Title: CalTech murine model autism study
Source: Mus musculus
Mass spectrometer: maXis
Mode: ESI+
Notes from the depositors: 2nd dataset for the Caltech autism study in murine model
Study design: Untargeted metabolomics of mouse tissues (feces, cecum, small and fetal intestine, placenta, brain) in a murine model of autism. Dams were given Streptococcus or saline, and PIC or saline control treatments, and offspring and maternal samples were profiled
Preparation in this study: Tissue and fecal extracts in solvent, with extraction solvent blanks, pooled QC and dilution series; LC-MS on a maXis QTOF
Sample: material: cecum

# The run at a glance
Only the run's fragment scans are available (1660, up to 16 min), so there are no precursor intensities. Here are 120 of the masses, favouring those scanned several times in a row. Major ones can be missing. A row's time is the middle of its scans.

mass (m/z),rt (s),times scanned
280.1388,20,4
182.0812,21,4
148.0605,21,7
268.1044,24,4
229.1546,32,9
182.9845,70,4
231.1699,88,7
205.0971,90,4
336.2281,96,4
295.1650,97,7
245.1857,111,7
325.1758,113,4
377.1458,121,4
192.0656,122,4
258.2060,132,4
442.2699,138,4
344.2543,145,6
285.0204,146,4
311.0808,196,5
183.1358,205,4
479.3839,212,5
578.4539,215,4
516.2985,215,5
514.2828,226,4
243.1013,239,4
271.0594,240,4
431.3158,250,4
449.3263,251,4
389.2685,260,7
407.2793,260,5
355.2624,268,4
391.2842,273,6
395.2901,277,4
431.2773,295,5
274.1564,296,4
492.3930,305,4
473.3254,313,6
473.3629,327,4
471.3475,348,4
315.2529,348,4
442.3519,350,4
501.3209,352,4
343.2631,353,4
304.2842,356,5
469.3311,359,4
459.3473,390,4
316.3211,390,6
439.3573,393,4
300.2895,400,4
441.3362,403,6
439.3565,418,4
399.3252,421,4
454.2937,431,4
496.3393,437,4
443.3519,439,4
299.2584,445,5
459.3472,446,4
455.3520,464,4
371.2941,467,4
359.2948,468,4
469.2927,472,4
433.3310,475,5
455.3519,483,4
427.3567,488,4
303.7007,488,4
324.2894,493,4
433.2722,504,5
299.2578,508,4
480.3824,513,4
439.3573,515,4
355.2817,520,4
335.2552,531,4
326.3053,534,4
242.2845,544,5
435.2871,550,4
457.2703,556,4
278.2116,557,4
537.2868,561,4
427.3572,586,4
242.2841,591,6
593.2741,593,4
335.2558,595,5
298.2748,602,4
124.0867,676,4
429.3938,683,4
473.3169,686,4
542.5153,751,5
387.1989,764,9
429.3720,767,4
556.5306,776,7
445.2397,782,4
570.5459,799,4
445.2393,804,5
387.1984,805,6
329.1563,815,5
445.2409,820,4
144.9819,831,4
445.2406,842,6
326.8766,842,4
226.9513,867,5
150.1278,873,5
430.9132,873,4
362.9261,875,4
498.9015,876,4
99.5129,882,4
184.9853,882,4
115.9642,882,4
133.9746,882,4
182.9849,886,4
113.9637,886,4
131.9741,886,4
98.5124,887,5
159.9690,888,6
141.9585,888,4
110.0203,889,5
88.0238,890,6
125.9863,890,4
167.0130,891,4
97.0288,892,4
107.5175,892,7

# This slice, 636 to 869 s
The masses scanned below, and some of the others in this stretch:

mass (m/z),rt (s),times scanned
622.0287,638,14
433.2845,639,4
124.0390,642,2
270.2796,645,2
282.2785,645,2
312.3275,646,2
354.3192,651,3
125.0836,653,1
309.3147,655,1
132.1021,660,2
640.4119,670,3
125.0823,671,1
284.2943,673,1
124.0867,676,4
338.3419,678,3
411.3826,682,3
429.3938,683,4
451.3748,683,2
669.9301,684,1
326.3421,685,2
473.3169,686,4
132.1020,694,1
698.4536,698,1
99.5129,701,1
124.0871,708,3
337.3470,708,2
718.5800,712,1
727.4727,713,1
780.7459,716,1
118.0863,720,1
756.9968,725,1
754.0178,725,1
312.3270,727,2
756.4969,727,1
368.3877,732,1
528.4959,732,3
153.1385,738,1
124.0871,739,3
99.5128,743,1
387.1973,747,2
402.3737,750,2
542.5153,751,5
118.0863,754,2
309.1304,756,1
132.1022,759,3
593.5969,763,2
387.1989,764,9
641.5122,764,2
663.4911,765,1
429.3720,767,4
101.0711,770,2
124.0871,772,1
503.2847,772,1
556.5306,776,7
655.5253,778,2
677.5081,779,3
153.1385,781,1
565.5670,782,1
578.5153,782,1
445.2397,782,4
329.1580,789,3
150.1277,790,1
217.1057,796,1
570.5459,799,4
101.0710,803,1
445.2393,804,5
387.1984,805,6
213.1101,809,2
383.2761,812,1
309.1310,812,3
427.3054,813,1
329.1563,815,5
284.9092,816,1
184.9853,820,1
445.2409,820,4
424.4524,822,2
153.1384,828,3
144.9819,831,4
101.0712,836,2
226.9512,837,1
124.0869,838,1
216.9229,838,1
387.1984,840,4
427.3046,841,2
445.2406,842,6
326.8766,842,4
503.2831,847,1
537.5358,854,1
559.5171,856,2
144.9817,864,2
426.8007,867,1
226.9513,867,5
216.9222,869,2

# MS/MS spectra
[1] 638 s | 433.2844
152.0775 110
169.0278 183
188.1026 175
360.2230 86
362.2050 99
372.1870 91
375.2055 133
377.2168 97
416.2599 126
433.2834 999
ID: Tentative composition C28H37N2O2+. This scan alone may not settle the call.

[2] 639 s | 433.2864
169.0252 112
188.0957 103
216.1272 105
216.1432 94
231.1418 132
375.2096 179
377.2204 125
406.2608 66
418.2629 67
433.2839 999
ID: Tentative composition C28H37N2O2+. This scan alone may not settle the call.

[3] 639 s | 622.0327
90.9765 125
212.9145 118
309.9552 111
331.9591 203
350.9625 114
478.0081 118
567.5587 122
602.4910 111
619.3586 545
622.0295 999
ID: Not annotated.

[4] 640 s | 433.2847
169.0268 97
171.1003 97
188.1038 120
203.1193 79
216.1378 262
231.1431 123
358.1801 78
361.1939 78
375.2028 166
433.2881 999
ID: Tentative composition C28H37N2O2+.

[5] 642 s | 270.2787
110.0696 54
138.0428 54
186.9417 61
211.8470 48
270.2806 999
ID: Tentative composition C17H36NO+.

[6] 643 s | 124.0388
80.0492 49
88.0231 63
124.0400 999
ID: Tentative composition C6H6NO2+. This scan alone may not settle the call.

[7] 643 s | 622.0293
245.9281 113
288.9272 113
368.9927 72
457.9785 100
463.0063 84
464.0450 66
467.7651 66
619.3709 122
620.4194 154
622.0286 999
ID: Not annotated.

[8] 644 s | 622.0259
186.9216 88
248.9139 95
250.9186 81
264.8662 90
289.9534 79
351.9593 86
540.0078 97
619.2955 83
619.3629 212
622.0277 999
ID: No annotation.

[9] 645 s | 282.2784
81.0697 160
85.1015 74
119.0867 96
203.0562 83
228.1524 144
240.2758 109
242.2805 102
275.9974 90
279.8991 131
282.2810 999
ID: Tentative composition C18H36NO+.

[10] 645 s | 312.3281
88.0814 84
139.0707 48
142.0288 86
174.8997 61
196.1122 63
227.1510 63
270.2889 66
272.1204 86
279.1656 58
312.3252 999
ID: Tentative composition C20H42NO+. This scan alone may not settle the call.

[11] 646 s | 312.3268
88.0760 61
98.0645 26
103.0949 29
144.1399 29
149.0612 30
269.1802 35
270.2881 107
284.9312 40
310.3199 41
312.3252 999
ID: Tentative composition C20H42NO+. This scan alone may not settle the call.

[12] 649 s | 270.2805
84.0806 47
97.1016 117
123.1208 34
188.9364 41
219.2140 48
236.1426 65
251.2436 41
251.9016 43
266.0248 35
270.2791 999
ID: Tentative composition C17H36NO+. This scan alone may not settle the call.

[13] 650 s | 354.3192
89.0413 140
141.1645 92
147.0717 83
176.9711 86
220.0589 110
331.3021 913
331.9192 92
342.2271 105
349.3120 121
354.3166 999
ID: Small ions: 141.1645 C10H21+.

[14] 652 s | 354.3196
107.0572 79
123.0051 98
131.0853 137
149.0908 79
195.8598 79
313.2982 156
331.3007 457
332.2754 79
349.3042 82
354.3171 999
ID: Small ions: 149.0908 C5H13N2O3+, 131.0853 C10H11+.

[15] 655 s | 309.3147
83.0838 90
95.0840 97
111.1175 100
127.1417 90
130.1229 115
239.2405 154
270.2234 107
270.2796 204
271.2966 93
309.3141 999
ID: Tentative composition C21H41O+. This ion alone may not settle the call.

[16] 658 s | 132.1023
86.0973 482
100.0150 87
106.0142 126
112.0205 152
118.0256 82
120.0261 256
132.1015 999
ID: [M+H]+ of C6H13NO2; a weak lead is Leucine, CC(C)CC(N)C(=O)O or something close to it.

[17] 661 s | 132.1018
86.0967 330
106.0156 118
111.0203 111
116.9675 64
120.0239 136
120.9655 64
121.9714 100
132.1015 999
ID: Ion C6H14NO2+, likely [M+H]+ of C6H13NO2; structure open.

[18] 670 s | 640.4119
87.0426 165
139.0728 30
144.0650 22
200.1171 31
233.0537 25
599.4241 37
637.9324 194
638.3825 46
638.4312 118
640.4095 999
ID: Small ions: 144.0650 C6H10NO3+, 87.0426 C4H7O2+.

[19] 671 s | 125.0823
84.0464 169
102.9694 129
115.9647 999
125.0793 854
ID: Tentative composition C5H9N4+. This scan alone may not settle the call.

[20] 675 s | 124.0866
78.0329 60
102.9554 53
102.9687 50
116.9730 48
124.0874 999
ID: Ion C6H10N3+, likely [M+H]+ of C6H9N3; structure open.

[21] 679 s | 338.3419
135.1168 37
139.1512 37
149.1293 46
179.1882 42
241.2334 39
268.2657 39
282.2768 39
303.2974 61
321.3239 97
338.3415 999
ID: Tentative composition C22H44NO+. This scan alone may not settle the call.

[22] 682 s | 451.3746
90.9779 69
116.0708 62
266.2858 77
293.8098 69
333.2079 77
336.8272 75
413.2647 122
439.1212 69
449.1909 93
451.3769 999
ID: Tentative composition C26H52NaO4+. This ion alone may not settle the call.

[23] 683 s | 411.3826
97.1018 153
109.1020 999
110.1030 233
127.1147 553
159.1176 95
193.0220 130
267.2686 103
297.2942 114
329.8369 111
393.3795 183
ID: Tentative composition C26H51O3+. This scan alone may not settle the call.

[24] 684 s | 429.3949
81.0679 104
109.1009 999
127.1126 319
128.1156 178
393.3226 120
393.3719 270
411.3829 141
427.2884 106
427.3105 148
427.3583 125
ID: Tentative composition C26H53O4+. (p = 0.84).
Assigned peaks: 109.1009: C8H13+; 127.1126: C8H15O+; 393.3719: C26H49O2+; 411.3829: C26H51O3+

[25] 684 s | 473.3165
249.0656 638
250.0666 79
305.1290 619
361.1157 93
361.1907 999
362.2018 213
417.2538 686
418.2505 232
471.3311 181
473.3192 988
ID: Ion C29H46O3P+, likely [M+H]+ of C29H45O3P; structure open. (p = 0.89). Class: Benzene and substituted derivatives.
Assigned peaks: 249.0656: C13H14O3P+; 305.1290: C17H22O3P+; 361.1907: C21H30O3P+; 417.2538: C25H38O3P+; 473.3192: C29H46O3P+ (precursor)
Chance of each structure for C29H45O3P [M+H]+: CC(C)(C)c1ccc(OP(C)(=O)Oc2ccc(C(C)(C)C)cc2C(C)(C)C)c(C(C)(C)C)c1: 0.25; bis(2,4-ditert-butylphenyl) methyl phosphite, COP(Oc1ccc(C(C)(C)C)cc1C(C)(C)C)Oc1ccc(C(C)(C)C)cc1C(C)(C)C: 0.14; Cc1cc(C(C)(C)C)c(OP(O)Oc2ccc(C(C)(C)C)cc2C(C)(C)C)c(C(C)(C)C)c1: 0.11; other: 0.50

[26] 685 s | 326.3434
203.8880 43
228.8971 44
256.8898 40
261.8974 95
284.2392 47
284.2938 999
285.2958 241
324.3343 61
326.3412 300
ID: Tentative composition C21H44NO+. This scan alone may not settle the call. (p = 0.86).
Assigned peaks: 284.2938: C18H38NO+; 326.3412: C21H44NO+ (precursor)

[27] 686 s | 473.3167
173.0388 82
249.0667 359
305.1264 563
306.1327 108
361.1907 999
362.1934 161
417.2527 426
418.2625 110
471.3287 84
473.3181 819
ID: Ion C29H46O3P+, likely [M+H]+ of C29H45O3P; structure open. (p = 0.91).
Assigned peaks: 249.0667: C13H14O3P+; 361.1907: C21H30O3P+; 417.2527: C25H38O3P+; 473.3181: C29H46O3P+ (precursor)
Chance of each structure for C29H45O3P [M+H]+: CC(C)(C)c1ccc(OP(C)(=O)Oc2ccc(C(C)(C)C)cc2C(C)(C)C)c(C(C)(C)C)c1: 0.25; bis(2,4-ditert-butylphenyl) methyl phosphite, COP(Oc1ccc(C(C)(C)C)cc1C(C)(C)C)Oc1ccc(C(C)(C)C)cc1C(C)(C)C: 0.14; Cc1cc(C(C)(C)C)c(OP(O)Oc2ccc(C(C)(C)C)cc2C(C)(C)C)c(C(C)(C)C)c1: 0.11; other: 0.50

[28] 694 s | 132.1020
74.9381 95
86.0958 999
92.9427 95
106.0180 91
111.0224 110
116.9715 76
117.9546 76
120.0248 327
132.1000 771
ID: Losses from the precursor: CH2O2 to 86.0958. Small ions: 86.0958 C5H12N+. Possible markers: 86.0958 (leucine or isoleucine immonium).

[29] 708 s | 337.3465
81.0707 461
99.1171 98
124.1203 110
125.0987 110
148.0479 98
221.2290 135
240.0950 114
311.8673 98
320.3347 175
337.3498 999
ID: Small ions: 99.1171 C7H15+, 81.0707 C6H9+.

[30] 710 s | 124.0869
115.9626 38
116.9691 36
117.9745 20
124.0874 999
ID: Tentative composition C6H10N3+.

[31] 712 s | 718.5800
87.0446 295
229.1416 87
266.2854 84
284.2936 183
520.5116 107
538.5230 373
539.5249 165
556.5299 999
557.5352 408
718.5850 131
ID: A weak lead: HexCer 34:0;O3, C40H79NO9, [M+H]+. (p = 0.55).
Assigned peaks: 87.0446: C4H7O2+; 229.1416: C12H21O4+; 266.2854: C18H36N+; 284.2936: C18H38NO+; 520.5116: C34H66NO2+; 556.5299: C34H70NO4+; 718.5850: C40H80NO9+ (precursor)

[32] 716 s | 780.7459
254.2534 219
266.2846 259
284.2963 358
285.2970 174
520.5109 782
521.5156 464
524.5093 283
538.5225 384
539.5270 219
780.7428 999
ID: Ion C49H98NO5+, likely [M+H]+ of C49H97NO5; structure open. (p = 0.82).
Assigned peaks: 266.2846: C18H36N+; 284.2963: C18H38NO+; 520.5109: C34H66NO2+; 538.5225: C34H68NO3+; 780.7428: C49H98NO5+ (precursor)
Chance of each structure for C49H97NO5 [M+H]+: CCCCCCCCCCCCCCCC(O)C(CO)NC(=O)CC(CCCCCCCCCCCCC)OC(=O)CCCCCCCCCCCCCC: 0.20; CCCCCCCCCCCCCCCCC(O)C(CO)NC(=O)CC(CCCCCCCCCCCC)OC(=O)CCCCCCCCCCCCCC: 0.07; CCCCCCCCCCCCCCCC(O)C(CO)NC(=O)CCCCCCCCCCCCCCCOC(=O)CCCCCCCCCCCCCC: 0.04; CCCCCCCCCCCCCCCCCCCC(O)C(CO)NC(=O)CC(CCCCCCCCC)OC(=O)CCCCCCCCCCCCCC: 0.04; CCCCCCCCCCCCCCCCCC(O)C(CO)NC(=O)CC(CCCCCCCCCCC)OC(=O)CCCCCCCCCCCCCC: 0.04; other: 0.61

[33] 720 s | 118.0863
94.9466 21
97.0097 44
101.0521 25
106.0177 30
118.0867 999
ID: The ion is C5H12NO2+.

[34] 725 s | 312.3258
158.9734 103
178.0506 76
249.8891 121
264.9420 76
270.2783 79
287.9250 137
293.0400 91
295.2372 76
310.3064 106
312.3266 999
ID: Tentative composition C20H42NO+. This scan alone may not settle the call.

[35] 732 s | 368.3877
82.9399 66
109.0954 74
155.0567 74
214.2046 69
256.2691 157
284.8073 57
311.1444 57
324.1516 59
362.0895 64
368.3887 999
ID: Tentative composition C24H50NO+. This scan alone may not settle the call.

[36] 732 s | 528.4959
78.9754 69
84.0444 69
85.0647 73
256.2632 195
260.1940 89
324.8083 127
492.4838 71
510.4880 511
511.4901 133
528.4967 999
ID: The ion is C32H66NO4+. This scan alone may not settle the call.

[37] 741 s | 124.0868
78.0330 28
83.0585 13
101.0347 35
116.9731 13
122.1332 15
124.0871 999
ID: Tentative composition C6H10N3+.

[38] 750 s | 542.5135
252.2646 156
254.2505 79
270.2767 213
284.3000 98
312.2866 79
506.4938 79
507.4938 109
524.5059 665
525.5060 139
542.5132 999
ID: Ion C33H68NO4+, likely [M+H]+ of C33H67NO4; structure open. (p = 0.98).
Assigned peaks: 270.2767: C17H36NO+; 312.2866: C19H38NO2+; 506.4938: C33H64NO2+; 524.5059: C33H66NO3+; 542.5132: C33H68NO4+ (precursor)

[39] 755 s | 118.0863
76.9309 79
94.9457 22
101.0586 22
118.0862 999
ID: The ion is C5H12NO2+.

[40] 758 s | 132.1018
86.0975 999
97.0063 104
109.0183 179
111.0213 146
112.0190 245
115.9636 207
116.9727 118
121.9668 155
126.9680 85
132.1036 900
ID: Small ions: 86.0975 C5H12N+. Possible markers: 86.0975 (leucine or isoleucine immonium). Tentative formulas, best first: C6H14NO2+ 0.09.

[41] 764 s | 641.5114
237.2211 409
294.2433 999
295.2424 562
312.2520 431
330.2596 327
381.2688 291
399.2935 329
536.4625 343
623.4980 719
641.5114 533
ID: Ion C36H69N2O7+, likely [M+H]+ of C36H68N2O7; structure open. (p = 0.88). Class: Carboxylic acids and derivatives. This scan alone may not settle the call.
Assigned peaks: 237.2211: C16H29O+; 294.2433: C18H32NO2+; 295.2424: C22H31+; 312.2520: C18H34NO3+; 536.4625: C33H62NO4+; 623.4980: C36H67N2O6+; 641.5114: C36H69N2O7+ (precursor)
Chance of each structure for C36H68N2O7 [M+H]+: NAGlySer 15:0/16:0, CCCCCCCCCCCCCCC(=O)OC(CCCCCCCC)CCCCCCC(=O)NCC(=O)NC(CO)C(=O)O: 0.26; CC(C)CCCCCCCCCCCC(=O)OC(CCCCCCCCCCC(C)C)CC(=O)NCC(=O)NC(CO)C(=O)O: 0.09; Topostin D (D640), CCCCCCCCCCCCCC(CC(=O)NCC(=O)NC(CO)C(=O)O)OC(=O)CCCCCCCCCCCC(C)C: 0.08; CCCCCCCCCCCCCC(=O)OC(CCCCCCCC)CCCCCCCC(=O)NCC(=O)NC(CO)C(=O)O: 0.03; other: 0.54

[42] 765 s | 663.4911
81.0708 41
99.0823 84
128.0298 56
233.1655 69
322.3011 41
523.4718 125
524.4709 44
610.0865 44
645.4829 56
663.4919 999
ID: Appears at about the same time as scan 41, and together they fit one molecule, C36H68N2O7, as [M+H]+ there and [M+Na]+ here. That would make the ion C36H68N2NaO7+.

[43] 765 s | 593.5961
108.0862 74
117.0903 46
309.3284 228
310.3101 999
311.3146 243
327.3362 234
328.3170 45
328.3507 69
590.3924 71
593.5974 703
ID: [M+H]+ of C38H76N2O2; a weak lead is CCCCCCCCCCCCCCCCCC(=O)NCCNC(=O)CCCCCCCCCCCCCCCCC or something close to it. This scan alone may not settle the call. (p = 0.69).
Assigned peaks: 117.0903: C6H13O2+; 310.3101: C20H40NO+; 327.3362: C20H43N2O+; 593.5974: C38H77N2O2+ (precursor)

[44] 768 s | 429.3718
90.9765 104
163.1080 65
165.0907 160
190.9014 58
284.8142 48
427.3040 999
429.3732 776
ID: The ion is C29H49O2+. This scan alone may not settle the call.

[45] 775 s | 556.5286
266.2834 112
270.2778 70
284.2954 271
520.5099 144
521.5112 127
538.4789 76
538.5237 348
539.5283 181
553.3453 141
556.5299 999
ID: The ion is C34H70NO4+. (p = 0.99).
Assigned peaks: 266.2834: C18H36N+; 270.2778: C17H36NO+; 284.2954: C18H38NO+; 520.5099: C34H66NO2+; 556.5299: C34H70NO4+ (precursor)

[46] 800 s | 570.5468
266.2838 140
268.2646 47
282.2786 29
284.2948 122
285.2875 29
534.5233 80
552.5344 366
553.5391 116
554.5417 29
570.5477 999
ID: [M+H]+ of Cer 35:0;O3, C35H71NO4. (p = 0.95).
Assigned peaks: 266.2838: C18H36N+; 268.2646: C17H34NO+; 282.2786: C18H36NO+; 284.2948: C18H38NO+; 534.5233: C35H68NO2+; 552.5344: C35H70NO3+; 570.5477: C35H72NO4+ (precursor)

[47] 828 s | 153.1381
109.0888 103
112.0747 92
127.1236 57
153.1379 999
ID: The ion is C9H17N2+. (p = 0.95).
Assigned peaks: 127.1236: C7H15N2+; 153.1379: C9H17N2+ (precursor)

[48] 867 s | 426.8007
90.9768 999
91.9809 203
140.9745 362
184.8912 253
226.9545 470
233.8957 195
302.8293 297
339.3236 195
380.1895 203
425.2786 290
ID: No confident match or formula.

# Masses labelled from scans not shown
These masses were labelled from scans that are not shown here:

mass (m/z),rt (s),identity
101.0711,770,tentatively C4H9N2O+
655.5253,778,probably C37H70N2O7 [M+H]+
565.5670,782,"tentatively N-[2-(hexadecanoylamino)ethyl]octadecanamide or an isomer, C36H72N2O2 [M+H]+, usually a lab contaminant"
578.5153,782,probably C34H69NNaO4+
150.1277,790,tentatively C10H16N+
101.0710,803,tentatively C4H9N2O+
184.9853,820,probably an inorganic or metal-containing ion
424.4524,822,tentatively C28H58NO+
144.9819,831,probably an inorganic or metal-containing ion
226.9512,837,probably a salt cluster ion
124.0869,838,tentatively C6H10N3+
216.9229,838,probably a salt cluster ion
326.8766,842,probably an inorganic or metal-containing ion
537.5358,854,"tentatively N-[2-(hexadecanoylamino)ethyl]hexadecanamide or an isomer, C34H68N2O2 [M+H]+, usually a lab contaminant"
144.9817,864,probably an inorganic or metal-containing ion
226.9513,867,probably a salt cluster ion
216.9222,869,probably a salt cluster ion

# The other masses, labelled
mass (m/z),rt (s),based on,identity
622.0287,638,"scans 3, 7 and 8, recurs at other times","unassigned (perhaps background, or a peak's tail)"
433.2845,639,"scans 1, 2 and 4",tentatively C28H37N2O2+
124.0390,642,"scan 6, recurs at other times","tentatively C6H6NO2+ (perhaps background, or a peak's tail)"
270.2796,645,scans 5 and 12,tentatively C17H36NO+
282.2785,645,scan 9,tentatively C18H36NO+
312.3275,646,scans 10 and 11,tentatively C20H42NO+
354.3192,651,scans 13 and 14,unassigned
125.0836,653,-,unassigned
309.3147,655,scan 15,tentatively C21H41O+
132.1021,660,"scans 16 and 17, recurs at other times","tentatively Leucine or an isomer, C6H13NO2 [M+H]+ (perhaps background, or a peak's tail)"
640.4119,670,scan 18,unassigned
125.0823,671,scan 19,tentatively C5H9N4+
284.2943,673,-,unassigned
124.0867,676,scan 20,probably C6H9N3 [M+H]+
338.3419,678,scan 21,tentatively C22H44NO+
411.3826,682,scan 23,tentatively C26H51O3+
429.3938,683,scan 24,tentatively C26H53O4+
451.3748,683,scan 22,tentatively C26H52NaO4+
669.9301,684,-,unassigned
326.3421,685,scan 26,tentatively C21H44NO+
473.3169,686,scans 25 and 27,probably C29H45O3P [M+H]+
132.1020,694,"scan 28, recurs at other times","unassigned (perhaps background, or a peak's tail)"
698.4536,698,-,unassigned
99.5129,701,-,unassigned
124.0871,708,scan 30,tentatively C6H10N3+
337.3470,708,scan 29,unassigned
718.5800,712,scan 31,"tentatively HexCer 34:0;O3, C40H79NO9 [M+H]+"
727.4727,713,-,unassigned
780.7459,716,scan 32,probably C49H97NO5 [M+H]+
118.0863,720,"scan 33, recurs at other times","probably C5H12NO2+ (perhaps background, or a peak's tail)"
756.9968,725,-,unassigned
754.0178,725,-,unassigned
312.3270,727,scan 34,tentatively C20H42NO+
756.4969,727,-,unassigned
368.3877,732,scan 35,tentatively C24H50NO+
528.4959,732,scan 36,probably C32H66NO4+
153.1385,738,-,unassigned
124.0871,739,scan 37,tentatively C6H10N3+
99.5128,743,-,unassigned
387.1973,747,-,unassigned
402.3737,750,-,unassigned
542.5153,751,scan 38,probably C33H67NO4 [M+H]+
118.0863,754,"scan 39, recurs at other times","probably C5H12NO2+ (perhaps background, or a peak's tail)"
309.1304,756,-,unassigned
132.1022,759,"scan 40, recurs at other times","unassigned (perhaps background, or a peak's tail)"
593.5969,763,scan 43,"tentatively CCCCCCCCCCCCCCCCCC(=O)NCCNC(=O)CCCCCCCCCCCCCCCCC or an isomer, C38H76N2O2 [M+H]+, usually a lab contaminant"
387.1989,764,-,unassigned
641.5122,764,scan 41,probably C36H68N2O7 [M+H]+
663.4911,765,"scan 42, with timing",probably [M+Na]+ of the molecule that gives 641.5122 (C36H68N2O7)
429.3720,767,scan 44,probably C29H49O2+
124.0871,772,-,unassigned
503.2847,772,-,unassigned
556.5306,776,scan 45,C34H70NO4+
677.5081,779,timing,probably [M+Na]+ of the molecule that gives 655.5253 (C37H70N2O7)
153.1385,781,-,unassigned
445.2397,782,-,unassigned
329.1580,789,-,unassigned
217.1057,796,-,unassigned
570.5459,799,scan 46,"Cer 35:0;O3, C35H71NO4 [M+H]+"
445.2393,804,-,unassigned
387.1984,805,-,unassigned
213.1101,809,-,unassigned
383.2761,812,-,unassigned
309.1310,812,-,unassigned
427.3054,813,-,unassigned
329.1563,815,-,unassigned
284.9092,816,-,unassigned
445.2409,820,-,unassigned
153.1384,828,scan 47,C9H17N2+
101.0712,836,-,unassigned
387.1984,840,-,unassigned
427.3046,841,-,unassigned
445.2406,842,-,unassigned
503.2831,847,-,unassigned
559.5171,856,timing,"probably [M+Na]+ of the molecule that gives 537.5358 (tentatively N-[2-(hexadecanoylamino)ethyl]hexadecanamide or an isomer), usually a lab contaminant"
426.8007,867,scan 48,unassigned

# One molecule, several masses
- At 764 s, 2 masses probably come from one molecule, C36H68N2O7: 641.5122 [M+H]+ and 663.4911 [M+Na]+.
- At 778 s, 2 masses probably come from one molecule, C37H70N2O7: 655.5253 [M+H]+ and 677.5081 [M+Na]+.
- At 854 s, 2 masses probably come from one molecule, tentatively N-[2-(hexadecanoylamino)ethyl]hexadecanamide or an isomer (C34H68N2O2), usually a lab contaminant: 537.5358 [M+H]+ and 559.5171 [M+Na]+.